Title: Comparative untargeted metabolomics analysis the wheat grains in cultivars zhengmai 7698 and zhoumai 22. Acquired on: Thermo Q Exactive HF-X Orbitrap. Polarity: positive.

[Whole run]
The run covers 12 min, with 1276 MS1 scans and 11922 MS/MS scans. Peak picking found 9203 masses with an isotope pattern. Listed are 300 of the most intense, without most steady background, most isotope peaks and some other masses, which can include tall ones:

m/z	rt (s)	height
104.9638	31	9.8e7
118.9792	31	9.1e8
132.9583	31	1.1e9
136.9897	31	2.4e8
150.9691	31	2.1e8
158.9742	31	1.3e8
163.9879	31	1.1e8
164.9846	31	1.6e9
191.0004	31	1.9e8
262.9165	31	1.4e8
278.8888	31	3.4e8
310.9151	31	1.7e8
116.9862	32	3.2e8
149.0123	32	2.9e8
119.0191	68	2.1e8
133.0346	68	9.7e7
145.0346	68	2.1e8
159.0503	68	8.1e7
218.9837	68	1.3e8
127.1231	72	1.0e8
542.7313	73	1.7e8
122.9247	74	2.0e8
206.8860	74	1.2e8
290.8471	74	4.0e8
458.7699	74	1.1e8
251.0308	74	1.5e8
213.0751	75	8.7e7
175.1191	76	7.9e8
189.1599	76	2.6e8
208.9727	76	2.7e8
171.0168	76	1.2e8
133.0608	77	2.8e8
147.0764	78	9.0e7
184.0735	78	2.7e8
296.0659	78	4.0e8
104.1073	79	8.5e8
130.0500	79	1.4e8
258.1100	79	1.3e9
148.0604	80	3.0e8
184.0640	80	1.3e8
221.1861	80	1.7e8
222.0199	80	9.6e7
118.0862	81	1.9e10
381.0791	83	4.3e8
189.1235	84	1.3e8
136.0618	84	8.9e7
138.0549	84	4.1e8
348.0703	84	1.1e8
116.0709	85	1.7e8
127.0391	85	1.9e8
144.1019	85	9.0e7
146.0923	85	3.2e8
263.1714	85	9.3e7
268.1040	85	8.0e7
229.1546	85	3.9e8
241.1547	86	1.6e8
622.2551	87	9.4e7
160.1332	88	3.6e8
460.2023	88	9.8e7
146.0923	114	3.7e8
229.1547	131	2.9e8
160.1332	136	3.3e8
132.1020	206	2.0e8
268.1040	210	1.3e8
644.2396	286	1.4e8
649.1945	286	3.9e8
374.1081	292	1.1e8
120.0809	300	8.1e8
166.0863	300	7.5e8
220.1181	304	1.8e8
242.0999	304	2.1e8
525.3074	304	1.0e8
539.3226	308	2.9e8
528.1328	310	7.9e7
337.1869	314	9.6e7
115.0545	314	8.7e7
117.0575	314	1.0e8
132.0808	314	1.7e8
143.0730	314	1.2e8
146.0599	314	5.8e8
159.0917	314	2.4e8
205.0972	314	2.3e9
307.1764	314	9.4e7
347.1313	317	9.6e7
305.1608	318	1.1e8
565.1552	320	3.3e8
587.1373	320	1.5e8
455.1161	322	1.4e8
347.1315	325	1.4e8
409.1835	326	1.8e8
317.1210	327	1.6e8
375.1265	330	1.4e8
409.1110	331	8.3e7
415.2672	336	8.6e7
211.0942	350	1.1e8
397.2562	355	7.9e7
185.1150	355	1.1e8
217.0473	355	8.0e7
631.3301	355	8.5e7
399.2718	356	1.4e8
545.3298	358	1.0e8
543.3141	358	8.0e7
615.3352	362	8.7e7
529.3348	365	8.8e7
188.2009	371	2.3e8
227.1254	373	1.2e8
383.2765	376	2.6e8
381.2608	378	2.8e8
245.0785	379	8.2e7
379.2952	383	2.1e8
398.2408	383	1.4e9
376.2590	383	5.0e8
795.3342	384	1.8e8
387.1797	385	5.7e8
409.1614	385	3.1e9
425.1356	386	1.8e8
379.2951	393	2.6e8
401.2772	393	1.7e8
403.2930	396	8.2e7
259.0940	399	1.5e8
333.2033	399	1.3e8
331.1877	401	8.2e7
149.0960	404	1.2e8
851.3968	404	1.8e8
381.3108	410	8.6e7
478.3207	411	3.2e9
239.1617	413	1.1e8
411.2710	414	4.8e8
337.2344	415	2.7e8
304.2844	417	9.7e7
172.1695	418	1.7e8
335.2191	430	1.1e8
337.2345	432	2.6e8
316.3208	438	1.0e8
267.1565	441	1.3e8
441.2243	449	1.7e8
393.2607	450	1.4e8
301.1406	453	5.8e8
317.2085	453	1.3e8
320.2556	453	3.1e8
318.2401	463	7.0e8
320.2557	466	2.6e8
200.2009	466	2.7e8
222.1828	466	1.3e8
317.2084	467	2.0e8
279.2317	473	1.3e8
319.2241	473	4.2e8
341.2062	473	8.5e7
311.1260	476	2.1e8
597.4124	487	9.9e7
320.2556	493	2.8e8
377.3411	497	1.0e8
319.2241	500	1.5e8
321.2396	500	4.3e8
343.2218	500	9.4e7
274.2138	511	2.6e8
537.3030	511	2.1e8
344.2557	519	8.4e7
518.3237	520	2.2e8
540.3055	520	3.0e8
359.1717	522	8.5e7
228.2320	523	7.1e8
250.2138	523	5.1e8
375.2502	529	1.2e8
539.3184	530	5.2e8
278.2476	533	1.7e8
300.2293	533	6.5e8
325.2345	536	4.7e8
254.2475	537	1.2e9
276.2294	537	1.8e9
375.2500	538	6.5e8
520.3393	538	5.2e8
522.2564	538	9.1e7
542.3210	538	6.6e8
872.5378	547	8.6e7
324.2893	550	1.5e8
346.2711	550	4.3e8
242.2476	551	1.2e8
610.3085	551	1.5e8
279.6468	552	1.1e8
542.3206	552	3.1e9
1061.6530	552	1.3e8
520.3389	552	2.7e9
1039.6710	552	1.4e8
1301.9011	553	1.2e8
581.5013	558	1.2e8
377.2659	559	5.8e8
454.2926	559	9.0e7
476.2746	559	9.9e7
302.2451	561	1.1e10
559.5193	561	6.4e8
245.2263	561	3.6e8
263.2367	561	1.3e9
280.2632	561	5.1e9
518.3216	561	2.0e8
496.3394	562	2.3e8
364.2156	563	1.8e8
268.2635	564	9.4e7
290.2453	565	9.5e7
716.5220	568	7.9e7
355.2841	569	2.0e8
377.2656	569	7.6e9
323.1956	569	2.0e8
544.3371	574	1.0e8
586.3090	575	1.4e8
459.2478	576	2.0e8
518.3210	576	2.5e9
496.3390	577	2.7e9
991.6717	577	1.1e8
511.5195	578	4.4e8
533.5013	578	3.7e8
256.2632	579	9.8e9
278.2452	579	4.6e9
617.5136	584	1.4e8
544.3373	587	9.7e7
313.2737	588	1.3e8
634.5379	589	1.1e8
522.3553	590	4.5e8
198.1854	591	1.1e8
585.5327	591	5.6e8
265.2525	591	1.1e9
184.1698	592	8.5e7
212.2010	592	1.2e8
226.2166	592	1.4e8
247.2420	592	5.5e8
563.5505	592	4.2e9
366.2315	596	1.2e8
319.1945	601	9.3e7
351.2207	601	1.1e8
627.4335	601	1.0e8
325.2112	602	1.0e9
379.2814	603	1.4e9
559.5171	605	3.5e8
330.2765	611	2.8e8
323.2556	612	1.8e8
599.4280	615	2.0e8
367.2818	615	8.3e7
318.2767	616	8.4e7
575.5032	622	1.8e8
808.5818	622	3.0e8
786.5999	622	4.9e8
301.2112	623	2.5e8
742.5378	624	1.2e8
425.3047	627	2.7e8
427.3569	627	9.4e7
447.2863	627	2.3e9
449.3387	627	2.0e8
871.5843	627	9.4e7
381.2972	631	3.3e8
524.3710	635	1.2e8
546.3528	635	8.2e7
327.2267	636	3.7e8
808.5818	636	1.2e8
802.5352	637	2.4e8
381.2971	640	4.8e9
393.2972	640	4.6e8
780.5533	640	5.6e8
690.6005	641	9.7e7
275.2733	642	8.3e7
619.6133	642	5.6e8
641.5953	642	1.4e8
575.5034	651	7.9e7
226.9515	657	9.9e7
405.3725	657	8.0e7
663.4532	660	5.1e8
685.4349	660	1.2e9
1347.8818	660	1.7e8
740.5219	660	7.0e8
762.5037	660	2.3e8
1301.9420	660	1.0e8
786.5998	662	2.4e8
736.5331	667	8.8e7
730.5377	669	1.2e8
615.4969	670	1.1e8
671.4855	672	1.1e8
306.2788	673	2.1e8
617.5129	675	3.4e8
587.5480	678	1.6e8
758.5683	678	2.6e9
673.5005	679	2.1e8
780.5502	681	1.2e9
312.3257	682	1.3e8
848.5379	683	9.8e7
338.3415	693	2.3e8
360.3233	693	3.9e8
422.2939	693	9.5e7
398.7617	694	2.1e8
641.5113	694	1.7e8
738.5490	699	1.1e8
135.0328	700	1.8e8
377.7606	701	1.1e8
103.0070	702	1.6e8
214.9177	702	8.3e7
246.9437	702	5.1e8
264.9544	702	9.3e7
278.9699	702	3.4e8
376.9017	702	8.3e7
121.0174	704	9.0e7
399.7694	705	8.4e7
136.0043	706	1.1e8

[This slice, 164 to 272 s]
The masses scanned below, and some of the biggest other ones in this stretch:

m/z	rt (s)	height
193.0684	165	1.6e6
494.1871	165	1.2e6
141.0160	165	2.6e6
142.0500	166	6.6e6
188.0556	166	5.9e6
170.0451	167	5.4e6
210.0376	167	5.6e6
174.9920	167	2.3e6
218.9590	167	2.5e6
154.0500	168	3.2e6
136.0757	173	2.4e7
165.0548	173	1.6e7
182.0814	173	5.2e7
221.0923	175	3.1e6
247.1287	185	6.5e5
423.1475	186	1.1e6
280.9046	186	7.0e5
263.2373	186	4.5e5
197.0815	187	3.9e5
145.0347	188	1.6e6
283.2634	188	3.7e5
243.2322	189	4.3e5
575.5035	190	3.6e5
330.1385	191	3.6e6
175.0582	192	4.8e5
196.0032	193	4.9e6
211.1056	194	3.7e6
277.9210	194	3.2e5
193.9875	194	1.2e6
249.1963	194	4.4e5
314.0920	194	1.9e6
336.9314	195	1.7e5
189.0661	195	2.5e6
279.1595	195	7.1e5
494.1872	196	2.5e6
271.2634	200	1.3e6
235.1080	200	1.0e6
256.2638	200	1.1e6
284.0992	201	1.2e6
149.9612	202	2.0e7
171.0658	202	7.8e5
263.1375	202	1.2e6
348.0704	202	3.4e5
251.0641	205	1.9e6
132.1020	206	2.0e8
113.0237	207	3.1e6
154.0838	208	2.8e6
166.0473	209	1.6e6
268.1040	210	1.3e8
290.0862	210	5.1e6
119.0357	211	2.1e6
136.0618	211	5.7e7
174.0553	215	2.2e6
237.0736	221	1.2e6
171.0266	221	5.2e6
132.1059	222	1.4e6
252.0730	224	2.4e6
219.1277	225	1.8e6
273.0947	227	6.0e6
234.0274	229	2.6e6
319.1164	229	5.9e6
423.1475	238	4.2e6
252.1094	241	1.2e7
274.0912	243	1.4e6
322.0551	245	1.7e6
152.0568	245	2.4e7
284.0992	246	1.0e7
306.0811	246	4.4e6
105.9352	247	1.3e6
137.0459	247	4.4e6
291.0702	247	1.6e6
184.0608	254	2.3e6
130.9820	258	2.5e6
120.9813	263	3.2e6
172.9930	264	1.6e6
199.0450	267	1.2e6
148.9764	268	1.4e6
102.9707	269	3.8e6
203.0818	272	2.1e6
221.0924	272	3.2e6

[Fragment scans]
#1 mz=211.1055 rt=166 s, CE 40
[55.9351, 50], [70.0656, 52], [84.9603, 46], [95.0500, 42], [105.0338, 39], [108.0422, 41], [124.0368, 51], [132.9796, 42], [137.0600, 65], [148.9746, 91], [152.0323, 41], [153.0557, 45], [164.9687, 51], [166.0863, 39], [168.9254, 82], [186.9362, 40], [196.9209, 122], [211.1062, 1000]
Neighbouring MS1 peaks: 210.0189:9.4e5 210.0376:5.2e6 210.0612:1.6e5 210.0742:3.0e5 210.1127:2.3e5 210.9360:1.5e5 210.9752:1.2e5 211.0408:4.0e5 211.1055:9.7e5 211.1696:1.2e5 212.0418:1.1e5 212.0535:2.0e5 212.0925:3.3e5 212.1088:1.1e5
Tentative composition C8H16N2NaO3+. The call may need more than this one scan. The spectrum may be mixed.

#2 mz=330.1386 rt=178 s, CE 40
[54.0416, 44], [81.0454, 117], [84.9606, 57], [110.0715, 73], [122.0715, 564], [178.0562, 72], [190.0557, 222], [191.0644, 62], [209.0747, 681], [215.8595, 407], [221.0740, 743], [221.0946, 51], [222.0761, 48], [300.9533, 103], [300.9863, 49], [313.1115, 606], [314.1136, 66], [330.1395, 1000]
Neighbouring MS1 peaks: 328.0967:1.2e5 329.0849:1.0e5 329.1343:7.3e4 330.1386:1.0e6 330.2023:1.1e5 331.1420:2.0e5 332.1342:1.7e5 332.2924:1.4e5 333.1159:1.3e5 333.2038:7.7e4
Tentative formulas, best first: C16H20N5OS+ 0.89. If right, neutral C16H19N5OS, [M+H]+. Assuming C16H20N5OS+: assigned product ions: 313.1115 C16H17N4OS+, 209.0747 C10H13N2OS+, 191.0644 C10H11N2S+, 122.0715 C6H8N3+, 110.0715 C5H8N3+, 81.0454 C4H5N2+. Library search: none.

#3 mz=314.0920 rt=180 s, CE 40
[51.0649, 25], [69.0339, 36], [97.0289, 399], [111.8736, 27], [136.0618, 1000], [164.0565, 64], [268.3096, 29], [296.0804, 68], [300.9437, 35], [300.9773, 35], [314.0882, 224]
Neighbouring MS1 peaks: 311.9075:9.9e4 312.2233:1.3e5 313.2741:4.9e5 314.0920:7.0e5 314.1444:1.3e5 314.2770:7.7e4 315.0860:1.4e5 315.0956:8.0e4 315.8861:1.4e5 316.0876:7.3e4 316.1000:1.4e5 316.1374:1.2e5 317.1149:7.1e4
[M+H]+ of C11H15N5O4S, probably 5'-Deoxy-5'-(methylsulfinyl)adenosine, C[S+]([O-])CC1OC(n2cnc3c(N)ncnc32)C(O)C1O. Estimated probability 0.71.
Assigned peaks:
97.0289 C5H5O2+
164.0565 C6H6N5O+
Chance of each structure for C11H15N5O4S [M+H]+:
5'-Deoxy-5'-(methylsulfinyl)adenosine, C[S+]([O-])CC1OC(n2cnc3c(N)ncnc32)C(O)C1O 71%
not listed 29%

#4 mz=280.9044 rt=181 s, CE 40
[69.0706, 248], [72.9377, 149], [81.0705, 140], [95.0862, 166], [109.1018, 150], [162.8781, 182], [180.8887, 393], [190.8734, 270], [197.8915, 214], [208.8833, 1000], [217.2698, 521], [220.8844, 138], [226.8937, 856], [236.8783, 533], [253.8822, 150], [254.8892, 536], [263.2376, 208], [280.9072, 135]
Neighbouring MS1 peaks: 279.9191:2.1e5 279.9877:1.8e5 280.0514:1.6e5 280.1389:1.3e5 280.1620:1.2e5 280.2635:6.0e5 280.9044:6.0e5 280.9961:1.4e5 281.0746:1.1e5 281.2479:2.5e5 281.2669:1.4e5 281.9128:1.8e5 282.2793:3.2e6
Reads as inorganic or metal-containing ion. Estimated probability 0.80. The spectrum may be mixed.

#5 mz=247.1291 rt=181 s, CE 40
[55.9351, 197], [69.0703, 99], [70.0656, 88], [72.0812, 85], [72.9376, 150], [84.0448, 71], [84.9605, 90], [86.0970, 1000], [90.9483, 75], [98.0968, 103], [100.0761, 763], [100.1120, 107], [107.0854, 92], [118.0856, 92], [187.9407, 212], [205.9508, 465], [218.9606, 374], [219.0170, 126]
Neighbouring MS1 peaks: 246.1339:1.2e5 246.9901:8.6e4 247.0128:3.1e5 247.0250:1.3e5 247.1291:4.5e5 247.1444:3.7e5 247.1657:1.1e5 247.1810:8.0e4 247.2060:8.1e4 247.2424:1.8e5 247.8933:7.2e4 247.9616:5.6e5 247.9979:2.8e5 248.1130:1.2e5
By mass alone: 107.0854 C8H11+, 100.1120 C6H14N+, 100.0761 C5H10NO+, 98.0968 C6H12N+, 86.0970 C5H12N+, 84.0448 C4H6NO+, 72.0812 C4H10N+, 70.0656 C4H8N+, 69.0703 C5H9+. Possible markers: 86.0970 (leucine or isoleucine immonium). No formula scored well. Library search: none. The spectrum may be mixed.

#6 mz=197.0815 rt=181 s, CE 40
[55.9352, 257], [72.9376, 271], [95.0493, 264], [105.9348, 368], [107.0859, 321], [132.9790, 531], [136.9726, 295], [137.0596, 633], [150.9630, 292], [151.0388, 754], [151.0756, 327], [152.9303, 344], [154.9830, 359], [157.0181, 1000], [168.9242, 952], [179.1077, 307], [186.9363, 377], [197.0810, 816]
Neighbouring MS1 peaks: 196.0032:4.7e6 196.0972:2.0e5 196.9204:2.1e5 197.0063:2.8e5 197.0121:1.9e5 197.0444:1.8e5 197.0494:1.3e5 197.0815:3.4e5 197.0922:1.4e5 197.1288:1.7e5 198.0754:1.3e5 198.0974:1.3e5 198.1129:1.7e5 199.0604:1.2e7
Mass differences fit CH2O2 to 151.0756, C2H4O2 to 137.0596. By mass alone: 107.0859 C8H11+, 95.0493 C6H7O+. No formula scored well. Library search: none. The spectrum may be mixed.

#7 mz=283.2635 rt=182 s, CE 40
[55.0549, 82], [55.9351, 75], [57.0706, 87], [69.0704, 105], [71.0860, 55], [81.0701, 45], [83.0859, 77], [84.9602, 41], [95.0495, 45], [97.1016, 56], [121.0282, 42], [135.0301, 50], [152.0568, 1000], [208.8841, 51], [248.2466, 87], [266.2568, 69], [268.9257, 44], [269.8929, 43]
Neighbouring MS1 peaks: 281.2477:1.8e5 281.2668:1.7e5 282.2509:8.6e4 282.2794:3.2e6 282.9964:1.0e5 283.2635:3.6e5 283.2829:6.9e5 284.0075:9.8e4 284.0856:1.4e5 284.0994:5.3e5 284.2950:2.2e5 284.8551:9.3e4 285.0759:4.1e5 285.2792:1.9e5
Tentative composition C18H35O2+. Some main peaks are unassigned, so the spectrum may be mixed. The spectrum may be mixed.

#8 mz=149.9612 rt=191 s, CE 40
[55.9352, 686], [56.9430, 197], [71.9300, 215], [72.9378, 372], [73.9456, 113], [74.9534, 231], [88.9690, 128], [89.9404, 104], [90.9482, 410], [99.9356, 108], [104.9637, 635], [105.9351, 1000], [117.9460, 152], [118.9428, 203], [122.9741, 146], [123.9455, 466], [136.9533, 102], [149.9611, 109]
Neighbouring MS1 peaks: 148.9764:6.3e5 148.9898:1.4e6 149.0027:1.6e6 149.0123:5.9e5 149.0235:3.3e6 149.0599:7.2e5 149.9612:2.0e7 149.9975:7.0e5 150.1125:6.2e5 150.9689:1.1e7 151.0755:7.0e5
Reads as inorganic or metal-containing ion. Estimated probability 0.80.

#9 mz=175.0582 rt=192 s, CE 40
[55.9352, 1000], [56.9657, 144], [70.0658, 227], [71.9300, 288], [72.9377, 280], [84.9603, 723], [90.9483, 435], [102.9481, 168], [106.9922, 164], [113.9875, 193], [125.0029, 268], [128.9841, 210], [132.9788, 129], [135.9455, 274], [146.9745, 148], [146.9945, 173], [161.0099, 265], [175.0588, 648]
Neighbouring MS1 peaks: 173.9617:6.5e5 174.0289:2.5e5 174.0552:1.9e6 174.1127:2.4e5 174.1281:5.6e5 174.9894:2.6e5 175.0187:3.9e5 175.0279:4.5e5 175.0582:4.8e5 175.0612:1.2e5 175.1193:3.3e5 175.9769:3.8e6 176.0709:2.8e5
By mass alone: 70.0658 C4H8N+. Possible markers: 70.0658 (proline immonium). No formula scored well. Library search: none. The spectrum may be mixed.

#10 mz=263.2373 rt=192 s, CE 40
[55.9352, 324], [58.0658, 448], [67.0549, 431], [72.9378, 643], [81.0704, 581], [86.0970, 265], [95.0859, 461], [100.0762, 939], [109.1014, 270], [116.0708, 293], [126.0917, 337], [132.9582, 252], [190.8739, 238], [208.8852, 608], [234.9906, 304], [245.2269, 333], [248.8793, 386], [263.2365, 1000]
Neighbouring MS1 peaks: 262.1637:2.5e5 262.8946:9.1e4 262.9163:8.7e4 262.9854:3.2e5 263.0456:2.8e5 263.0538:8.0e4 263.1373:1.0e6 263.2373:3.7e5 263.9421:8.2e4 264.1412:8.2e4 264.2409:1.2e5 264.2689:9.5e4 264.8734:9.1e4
Mass differences fit H2O to 245.2269. By mass alone: 109.1014 C8H13+, 95.0859 C7H11+, 81.0704 C6H9+, 67.0549 C5H7+, 58.0658 C3H8N+. No formula scored well. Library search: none. The spectrum may be mixed.

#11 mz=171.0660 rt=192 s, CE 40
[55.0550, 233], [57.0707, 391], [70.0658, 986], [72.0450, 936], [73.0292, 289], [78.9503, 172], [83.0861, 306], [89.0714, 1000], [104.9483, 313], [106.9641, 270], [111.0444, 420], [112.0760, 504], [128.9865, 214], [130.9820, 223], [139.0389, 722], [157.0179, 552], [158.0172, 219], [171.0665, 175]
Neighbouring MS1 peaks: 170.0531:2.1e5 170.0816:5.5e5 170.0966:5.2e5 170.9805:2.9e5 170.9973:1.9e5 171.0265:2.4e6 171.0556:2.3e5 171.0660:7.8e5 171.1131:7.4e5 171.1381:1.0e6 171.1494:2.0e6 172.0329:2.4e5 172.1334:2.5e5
Mass differences fit C2H4O2 to 111.0444. By mass alone: 111.0444 C6H7O2+, 89.0714 C3H9N2O+, 83.0861 C6H11+, 73.0292 C3H5O2+, 57.0707 C4H9+, 55.0550 C4H7+. No formula scored well. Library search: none. The spectrum may be mixed.

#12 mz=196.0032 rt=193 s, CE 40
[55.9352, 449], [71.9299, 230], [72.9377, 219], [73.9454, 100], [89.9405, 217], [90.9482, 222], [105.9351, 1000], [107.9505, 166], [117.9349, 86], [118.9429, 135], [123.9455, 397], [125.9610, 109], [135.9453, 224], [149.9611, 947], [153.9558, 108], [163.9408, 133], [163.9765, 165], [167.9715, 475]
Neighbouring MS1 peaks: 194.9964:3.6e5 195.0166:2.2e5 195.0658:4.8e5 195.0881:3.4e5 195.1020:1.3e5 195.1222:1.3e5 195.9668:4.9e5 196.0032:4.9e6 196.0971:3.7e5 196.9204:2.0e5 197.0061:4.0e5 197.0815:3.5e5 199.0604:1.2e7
Reads as inorganic or metal-containing ion. Estimated probability 0.80.

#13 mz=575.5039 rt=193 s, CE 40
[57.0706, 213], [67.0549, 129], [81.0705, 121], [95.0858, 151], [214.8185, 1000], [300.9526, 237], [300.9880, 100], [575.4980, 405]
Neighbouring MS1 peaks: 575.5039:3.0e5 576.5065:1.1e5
By mass alone: 95.0858 C7H11+, 81.0705 C6H9+, 67.0549 C5H7+, 57.0706 C4H9+. No formula scored well. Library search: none.

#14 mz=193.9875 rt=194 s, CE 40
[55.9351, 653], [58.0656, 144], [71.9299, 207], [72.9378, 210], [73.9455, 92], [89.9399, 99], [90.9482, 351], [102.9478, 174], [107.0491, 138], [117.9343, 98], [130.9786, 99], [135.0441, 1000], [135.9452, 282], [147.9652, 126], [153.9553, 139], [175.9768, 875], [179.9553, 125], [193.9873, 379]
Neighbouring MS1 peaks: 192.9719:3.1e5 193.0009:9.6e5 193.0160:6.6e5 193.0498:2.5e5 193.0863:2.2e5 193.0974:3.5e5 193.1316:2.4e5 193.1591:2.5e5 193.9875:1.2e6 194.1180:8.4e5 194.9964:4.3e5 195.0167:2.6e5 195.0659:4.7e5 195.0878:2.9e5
Reads as inorganic or metal-containing ion. Estimated probability 0.80. The spectrum may be mixed.

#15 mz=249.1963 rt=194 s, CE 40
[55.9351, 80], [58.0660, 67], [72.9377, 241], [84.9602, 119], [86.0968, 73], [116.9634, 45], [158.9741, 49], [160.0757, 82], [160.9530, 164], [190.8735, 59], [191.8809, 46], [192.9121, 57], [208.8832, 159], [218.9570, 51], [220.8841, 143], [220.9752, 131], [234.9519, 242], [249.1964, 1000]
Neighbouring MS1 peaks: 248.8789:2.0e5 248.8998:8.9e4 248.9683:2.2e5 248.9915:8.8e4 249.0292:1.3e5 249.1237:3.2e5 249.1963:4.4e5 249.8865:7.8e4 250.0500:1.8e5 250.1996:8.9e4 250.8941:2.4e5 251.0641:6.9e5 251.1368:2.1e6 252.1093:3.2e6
Reads as inorganic or metal-containing ion. Estimated probability 0.80. The spectrum may be mixed.

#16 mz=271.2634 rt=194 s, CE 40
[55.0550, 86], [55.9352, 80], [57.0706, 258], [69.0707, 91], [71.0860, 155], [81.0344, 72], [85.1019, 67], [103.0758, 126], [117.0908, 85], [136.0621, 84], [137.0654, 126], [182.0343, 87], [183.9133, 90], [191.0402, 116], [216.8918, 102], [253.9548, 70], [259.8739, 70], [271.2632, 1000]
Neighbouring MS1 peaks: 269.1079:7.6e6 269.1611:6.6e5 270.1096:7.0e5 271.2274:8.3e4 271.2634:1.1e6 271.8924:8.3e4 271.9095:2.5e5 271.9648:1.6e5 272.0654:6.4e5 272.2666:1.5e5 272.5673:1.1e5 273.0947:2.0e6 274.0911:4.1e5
Ion C17H35O2+, likely [M+H]+ of C17H34O2; structure open.

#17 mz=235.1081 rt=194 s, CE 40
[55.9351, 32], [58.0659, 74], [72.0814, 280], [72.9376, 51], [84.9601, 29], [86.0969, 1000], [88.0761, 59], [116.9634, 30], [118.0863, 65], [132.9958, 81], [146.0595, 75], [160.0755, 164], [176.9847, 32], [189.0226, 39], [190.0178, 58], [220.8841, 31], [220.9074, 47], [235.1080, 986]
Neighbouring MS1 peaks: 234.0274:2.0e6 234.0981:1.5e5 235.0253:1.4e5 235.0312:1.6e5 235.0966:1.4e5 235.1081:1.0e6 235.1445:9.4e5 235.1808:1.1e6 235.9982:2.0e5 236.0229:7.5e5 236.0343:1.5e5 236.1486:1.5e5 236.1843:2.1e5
Ion C12H15N2O3+, likely [M+H]+ of C12H14N2O3; structure open. The spectrum may be mixed.

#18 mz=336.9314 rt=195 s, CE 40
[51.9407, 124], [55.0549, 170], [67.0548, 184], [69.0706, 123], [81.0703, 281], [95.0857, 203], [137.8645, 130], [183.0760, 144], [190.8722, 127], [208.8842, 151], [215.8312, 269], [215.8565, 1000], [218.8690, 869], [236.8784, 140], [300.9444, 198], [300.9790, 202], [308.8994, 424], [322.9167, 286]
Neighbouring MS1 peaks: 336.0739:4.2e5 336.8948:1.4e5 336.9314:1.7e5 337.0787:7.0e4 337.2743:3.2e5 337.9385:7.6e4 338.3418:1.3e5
Reads as inorganic or metal-containing ion. Estimated probability 0.65. The spectrum may be mixed.

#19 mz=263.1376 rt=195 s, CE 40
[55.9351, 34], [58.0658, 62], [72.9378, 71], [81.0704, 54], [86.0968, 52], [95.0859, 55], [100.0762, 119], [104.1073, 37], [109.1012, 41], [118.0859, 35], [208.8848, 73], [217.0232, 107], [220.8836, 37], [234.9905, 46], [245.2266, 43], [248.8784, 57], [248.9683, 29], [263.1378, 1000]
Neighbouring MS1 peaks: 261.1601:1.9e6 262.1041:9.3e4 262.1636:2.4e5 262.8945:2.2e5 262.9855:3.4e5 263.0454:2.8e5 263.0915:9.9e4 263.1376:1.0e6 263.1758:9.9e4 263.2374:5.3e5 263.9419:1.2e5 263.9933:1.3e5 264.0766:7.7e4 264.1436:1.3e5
Tentative composition C12H20N2NaO3+. This ion alone may not settle the call. The spectrum may be mixed.

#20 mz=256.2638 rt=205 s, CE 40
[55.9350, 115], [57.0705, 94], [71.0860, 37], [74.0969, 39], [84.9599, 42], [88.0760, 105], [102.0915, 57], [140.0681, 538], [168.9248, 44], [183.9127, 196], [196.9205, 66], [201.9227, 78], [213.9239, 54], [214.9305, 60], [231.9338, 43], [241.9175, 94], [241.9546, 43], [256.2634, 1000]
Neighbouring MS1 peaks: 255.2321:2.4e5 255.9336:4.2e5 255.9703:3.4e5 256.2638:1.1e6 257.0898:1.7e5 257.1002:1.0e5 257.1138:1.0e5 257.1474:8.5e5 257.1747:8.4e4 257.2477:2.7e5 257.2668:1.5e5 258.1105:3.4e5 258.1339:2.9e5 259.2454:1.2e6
Ion C16H34NO+, likely [M+H]+ of C16H33NO; structure open.

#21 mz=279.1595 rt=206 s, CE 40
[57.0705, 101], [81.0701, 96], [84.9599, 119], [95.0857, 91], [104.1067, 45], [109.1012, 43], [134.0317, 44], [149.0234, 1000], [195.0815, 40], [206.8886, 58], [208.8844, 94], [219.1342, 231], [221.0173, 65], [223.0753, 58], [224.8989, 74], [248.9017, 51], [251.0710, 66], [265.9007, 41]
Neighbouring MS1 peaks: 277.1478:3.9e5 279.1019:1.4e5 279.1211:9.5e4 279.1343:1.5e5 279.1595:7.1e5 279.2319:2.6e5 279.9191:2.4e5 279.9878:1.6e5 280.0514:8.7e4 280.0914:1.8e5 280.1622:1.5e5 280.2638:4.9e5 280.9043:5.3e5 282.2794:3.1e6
Ion C16H23O4+, likely [M+H]+ of C16H22O4; structure open. Estimated probability 0.86.
Assigned peaks:
57.0705 C4H9+
81.0701 C6H9+
95.0857 C7H11+
109.1012 C8H13+
149.0234 C8H5O3+
Chance of each structure for C16H22O4 [M+H]+:
Dibutyl phthalate, CCCCOC(=O)c1ccccc1C(=O)OCCCC 39%
Diisobutyl phthalate, CC(C)COC(=O)c1ccccc1C(=O)OCC(C)C 7%
Octyl hydrogen phthalate, CCCCCCCCOC(=O)c1ccccc1C(=O)O 3%
not listed 51%

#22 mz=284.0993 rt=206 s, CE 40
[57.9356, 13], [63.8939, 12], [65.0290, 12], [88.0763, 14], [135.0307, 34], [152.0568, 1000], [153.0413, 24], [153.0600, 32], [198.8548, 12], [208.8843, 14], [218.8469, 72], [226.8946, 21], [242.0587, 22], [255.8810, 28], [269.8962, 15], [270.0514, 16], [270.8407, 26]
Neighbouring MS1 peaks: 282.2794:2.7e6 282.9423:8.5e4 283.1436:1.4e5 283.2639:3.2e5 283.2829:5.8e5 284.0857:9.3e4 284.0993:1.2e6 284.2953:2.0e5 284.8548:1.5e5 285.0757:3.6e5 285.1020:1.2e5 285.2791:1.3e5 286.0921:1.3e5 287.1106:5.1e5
Ion C10H14N5O5+, likely [M+H]+ of C10H13N5O5; structure open. This ion alone may not settle the call. Estimated probability 0.90.
Assigned peaks:
152.0568 C5H6N5O+

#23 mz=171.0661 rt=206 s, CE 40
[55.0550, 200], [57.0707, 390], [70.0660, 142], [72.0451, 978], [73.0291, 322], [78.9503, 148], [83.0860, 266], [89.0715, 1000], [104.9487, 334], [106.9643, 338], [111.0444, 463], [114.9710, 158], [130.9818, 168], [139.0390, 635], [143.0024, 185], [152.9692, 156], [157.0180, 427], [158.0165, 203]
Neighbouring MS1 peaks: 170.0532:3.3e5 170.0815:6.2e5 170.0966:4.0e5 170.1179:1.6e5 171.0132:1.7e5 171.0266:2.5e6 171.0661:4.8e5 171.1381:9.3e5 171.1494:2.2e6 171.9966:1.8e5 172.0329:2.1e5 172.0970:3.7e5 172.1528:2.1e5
Mass differences fit C2H4O2 to 111.0444. By mass alone: 111.0444 C6H7O2+, 89.0715 C3H9N2O+, 83.0860 C6H11+, 73.0291 C3H5O2+, 57.0707 C4H9+, 55.0550 C4H7+. No formula scored well. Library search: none. The spectrum may be mixed.

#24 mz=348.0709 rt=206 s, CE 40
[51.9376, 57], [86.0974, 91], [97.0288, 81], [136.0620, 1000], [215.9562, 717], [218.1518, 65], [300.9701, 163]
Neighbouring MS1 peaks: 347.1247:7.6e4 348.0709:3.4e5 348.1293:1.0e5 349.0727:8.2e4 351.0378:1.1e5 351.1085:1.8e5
Tentatively adenosine 5'-monophosphate, Nc1ncnc2c1ncn2C1OC(COP(=O)(O)O)C(O)C1O or a related isomer (C10H14N5O7P, [M+H]+). This scan alone may not settle the call. Estimated probability 0.65.
Assigned peaks:
86.0974 C5H12N+
97.0288 C5H5O2+
136.0620 C5H6N5+
Chance of each structure for C10H14N5O7P [M+H]+:
adenosine 5'-monophosphate, Nc1ncnc2c1ncn2C1OC(COP(=O)(O)O)C(O)C1O 43%
2'-Adenylic acid, Nc1ncnc2c1ncn2C1OC(CO)C(O)C1OP(=O)(O)O 5%
3'-AMP, Nc1ncnc2c1ncn2C1OC(CO)C(OP(=O)(O)O)C1O 3%
not listed 49%

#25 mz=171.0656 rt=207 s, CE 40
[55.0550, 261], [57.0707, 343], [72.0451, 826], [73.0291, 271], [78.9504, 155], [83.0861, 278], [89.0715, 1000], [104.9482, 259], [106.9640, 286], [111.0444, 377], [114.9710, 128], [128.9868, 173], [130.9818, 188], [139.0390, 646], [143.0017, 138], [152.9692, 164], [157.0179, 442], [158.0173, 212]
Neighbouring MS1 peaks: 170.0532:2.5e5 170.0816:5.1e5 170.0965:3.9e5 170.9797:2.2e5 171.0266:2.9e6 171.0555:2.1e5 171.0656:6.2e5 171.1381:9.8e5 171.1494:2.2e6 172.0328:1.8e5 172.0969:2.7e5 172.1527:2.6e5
Mass differences fit CH4O to 139.0390, C2H4O2 to 111.0444. By mass alone: 111.0444 C6H7O2+, 89.0715 C3H9N2O+, 83.0861 C6H11+, 73.0291 C3H5O2+, 57.0707 C4H9+, 55.0550 C4H7+. No formula scored well. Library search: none. The spectrum may be mixed.

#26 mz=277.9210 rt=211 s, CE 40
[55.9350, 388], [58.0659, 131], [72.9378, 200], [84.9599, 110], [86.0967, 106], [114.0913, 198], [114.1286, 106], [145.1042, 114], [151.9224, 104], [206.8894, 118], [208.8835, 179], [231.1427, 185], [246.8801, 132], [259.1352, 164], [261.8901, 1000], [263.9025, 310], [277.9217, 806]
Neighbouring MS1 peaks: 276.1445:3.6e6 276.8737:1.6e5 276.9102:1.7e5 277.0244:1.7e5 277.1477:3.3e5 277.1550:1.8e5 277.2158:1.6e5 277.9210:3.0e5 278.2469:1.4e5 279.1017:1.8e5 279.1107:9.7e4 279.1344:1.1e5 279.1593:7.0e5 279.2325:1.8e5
Reads as inorganic or metal-containing ion. Estimated probability 0.80. The spectrum may be mixed.

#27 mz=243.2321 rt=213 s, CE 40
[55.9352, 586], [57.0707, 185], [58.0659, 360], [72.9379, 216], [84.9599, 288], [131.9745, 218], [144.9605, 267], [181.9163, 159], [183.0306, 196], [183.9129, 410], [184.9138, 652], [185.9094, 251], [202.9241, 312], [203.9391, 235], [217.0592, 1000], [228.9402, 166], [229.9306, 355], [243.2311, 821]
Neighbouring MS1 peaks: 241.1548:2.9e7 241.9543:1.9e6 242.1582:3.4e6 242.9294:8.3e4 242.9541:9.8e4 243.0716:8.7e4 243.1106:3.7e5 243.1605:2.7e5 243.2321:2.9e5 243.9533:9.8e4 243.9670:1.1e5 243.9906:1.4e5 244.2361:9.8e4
Reads as inorganic or metal-containing ion. Estimated probability 0.80. The spectrum may be mixed.

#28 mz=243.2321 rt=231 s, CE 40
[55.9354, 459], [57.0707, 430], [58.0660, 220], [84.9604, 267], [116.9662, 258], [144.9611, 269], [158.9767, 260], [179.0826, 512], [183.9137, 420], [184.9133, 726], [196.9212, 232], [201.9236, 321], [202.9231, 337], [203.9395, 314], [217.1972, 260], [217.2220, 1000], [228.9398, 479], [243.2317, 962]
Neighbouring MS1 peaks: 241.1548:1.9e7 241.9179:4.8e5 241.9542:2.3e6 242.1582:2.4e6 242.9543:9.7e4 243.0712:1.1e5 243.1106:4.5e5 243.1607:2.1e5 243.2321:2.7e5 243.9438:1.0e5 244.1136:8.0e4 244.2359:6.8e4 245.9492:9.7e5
Reads as inorganic or metal-containing ion. Estimated probability 0.80. The spectrum may be mixed.

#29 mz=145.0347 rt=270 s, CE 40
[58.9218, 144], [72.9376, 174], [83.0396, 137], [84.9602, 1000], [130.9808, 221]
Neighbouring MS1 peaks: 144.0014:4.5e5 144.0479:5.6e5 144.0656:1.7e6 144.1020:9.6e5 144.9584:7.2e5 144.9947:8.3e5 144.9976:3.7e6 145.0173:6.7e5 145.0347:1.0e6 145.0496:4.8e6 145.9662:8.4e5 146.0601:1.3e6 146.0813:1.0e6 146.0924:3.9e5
Reads as inorganic or metal-containing ion. This scan alone may not settle the call. Estimated probability 0.78. The spectrum may be mixed.

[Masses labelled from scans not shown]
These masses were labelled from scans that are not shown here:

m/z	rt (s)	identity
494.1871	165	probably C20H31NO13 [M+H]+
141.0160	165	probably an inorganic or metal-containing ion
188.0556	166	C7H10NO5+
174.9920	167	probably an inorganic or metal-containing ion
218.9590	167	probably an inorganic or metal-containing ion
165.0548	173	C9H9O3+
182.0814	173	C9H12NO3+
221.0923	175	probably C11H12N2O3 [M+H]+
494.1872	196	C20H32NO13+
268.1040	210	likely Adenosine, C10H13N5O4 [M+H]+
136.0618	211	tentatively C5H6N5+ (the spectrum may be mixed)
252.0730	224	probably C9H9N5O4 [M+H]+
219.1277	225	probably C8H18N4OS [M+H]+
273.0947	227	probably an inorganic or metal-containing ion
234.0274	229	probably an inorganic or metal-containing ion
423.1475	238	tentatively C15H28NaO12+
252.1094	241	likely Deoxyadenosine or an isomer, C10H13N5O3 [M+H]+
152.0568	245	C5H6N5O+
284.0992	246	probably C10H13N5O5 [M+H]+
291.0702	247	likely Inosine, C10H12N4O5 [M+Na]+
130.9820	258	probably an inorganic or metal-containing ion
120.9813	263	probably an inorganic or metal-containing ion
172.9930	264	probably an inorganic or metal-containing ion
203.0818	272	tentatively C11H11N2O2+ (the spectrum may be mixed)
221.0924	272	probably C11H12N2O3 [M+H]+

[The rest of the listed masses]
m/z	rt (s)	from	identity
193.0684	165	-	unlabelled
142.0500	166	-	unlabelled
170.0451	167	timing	probably [M+H-H2O]+ of the molecule that gives 188.0556 (C7H9NO5)
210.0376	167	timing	probably [M+Na]+ of the molecule that gives 188.0556 (C7H9NO5)
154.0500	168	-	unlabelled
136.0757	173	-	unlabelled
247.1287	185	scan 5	unlabelled
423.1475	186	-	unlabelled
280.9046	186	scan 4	probably an inorganic or metal-containing ion
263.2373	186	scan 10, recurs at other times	unlabelled (perhaps background, or a peak's tail)
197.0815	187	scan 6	unlabelled
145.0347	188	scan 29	probably an inorganic or metal-containing ion
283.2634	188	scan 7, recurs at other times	tentatively C18H35O2+ (the spectrum may be mixed) (perhaps background, or a peak's tail)
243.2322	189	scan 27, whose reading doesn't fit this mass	unlabelled
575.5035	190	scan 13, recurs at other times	unlabelled (perhaps background, or a peak's tail)
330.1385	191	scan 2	unlabelled
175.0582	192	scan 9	unlabelled
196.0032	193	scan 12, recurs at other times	probably an inorganic or metal-containing ion (perhaps background, or a peak's tail)
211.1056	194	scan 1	tentatively C8H16N2NaO3+ (the spectrum may be mixed)
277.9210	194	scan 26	probably an inorganic or metal-containing ion
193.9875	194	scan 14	probably an inorganic or metal-containing ion
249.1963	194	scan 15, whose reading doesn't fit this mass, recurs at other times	unlabelled (perhaps background, or a peak's tail)
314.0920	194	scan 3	likely 5'-Deoxy-5'-(methylsulfinyl)adenosine, C11H15N5O4S [M+H]+
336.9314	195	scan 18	probably an inorganic or metal-containing ion
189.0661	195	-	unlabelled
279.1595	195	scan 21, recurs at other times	probably C16H22O4 [M+H]+ (perhaps background, or a peak's tail)
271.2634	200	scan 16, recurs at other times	probably C17H34O2 [M+H]+ (perhaps background, or a peak's tail)
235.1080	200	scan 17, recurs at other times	probably C12H14N2O3 [M+H]+ (the spectrum may be mixed) (perhaps background, or a peak's tail)
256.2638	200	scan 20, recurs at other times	probably C16H33NO [M+H]+ (perhaps background, or a peak's tail)
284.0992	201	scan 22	probably C10H13N5O5 [M+H]+
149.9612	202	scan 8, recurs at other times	probably an inorganic or metal-containing ion (perhaps background, or a peak's tail)
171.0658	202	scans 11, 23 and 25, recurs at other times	unlabelled (perhaps background, or a peak's tail)
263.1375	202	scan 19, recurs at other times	tentatively C12H20N2NaO3+ (the spectrum may be mixed) (perhaps background, or a peak's tail)
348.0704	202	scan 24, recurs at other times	tentatively adenosine 5'-monophosphate or an isomer, C10H14N5O7P [M+H]+ (perhaps background, or a peak's tail)
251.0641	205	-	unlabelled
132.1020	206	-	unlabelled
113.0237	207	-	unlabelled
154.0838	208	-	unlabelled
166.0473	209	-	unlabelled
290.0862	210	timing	probably [M+Na]+ of the molecule that gives 268.1040 (likely Adenosine)
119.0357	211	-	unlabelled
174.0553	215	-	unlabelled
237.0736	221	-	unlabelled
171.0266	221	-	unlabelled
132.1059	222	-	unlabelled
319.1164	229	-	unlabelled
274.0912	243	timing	probably [M+Na]+ of the molecule that gives 252.1094 (likely Deoxyadenosine or an isomer)
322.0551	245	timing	probably [M+K]+ of the molecule that gives 284.0992 (C10H13N5O5)
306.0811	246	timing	probably [M+Na]+ of the molecule that gives 284.0992 (C10H13N5O5)
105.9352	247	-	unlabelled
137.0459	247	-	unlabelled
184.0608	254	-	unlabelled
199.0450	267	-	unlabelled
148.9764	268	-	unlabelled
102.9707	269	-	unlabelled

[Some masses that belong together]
- At 166 s, 3 masses probably come from one molecule, C7H9NO5: 188.0556 [M+H]+, 210.0376 [M+Na]+ and 170.0451 [M+H-H2O]+.
- At 210 s, 2 masses probably come from one molecule, likely Adenosine (C10H13N5O4): 268.1040 [M+H]+ and 290.0862 [M+Na]+.
- At 241 s, 2 masses probably come from one molecule, likely Deoxyadenosine or an isomer (C10H13N5O3): 252.1094 [M+H]+ and 274.0912 [M+Na]+.
- At 246 s, 3 masses probably come from one molecule, C10H13N5O5: 284.0992 [M+H]+, 306.0811 [M+Na]+ and 322.0551 [M+K]+.